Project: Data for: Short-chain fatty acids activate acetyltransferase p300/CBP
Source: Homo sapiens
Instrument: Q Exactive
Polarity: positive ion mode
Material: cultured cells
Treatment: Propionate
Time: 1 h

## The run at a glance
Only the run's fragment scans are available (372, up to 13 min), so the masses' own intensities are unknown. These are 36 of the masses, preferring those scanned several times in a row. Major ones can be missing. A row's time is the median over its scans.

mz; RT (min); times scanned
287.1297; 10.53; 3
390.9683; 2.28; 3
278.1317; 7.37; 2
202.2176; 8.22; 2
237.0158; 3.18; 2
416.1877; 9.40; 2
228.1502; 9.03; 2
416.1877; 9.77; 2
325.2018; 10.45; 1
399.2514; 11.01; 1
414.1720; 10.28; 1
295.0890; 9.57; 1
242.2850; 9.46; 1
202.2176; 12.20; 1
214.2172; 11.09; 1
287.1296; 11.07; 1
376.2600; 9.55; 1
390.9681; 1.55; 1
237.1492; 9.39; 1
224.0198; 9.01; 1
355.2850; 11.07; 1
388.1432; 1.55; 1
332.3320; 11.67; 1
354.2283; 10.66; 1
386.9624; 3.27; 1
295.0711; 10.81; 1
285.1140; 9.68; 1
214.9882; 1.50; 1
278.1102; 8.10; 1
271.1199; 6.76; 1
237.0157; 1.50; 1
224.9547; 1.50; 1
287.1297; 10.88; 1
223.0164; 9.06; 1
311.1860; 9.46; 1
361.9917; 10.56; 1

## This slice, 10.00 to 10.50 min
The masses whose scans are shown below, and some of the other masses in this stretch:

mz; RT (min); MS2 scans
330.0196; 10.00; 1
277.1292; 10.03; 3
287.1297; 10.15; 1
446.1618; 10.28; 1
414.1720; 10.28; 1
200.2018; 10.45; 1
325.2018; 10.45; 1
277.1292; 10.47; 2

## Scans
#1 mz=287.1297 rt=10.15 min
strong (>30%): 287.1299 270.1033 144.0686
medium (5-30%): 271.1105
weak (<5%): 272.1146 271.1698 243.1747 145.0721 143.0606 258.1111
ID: Best ion formula, uncertain: C18H15N4+.
Chance of each structure for C18H14N4 [M+H]+: Nc1ccc(-c2ccc(N)c3cccnc23)c2ncccc12 (in silico) (0.11); none of these (0.89)

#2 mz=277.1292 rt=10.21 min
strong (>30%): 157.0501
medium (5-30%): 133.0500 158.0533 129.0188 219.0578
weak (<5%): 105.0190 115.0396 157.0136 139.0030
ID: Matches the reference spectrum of Triethyl citrate. Formula C12H20O7, ion [M+H]+, structure CCOC(=O)CC(O)(CC(=O)OCC)C(=O)OCC. Compound class: Organic acids and derivatives / Carboxylic acids and derivatives.

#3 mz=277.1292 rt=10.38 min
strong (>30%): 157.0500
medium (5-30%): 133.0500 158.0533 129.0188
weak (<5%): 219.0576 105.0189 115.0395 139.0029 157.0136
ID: [M+H]+ of Triethyl citrate (C12H20O7); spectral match. O(CC)C(=O)CC(O)(CC(=O)OCC)C(=O)OCC. Compound class: Organic acids and derivatives > Carboxylic acids and derivatives.

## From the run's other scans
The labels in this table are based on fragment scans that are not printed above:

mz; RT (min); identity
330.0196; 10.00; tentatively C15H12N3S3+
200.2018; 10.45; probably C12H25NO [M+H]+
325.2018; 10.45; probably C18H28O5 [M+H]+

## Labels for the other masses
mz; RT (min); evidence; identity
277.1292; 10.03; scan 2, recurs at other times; putatively Triethyl citrate, C12H20O7 [M+H]+, usually a lab contaminant (perhaps background, or a peak's tail)
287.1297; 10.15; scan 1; tentatively C18H15N4+
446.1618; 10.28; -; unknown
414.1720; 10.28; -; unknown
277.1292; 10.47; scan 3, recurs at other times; putatively Triethyl citrate, C12H20O7 [M+H]+, usually a lab contaminant (perhaps background, or a peak's tail)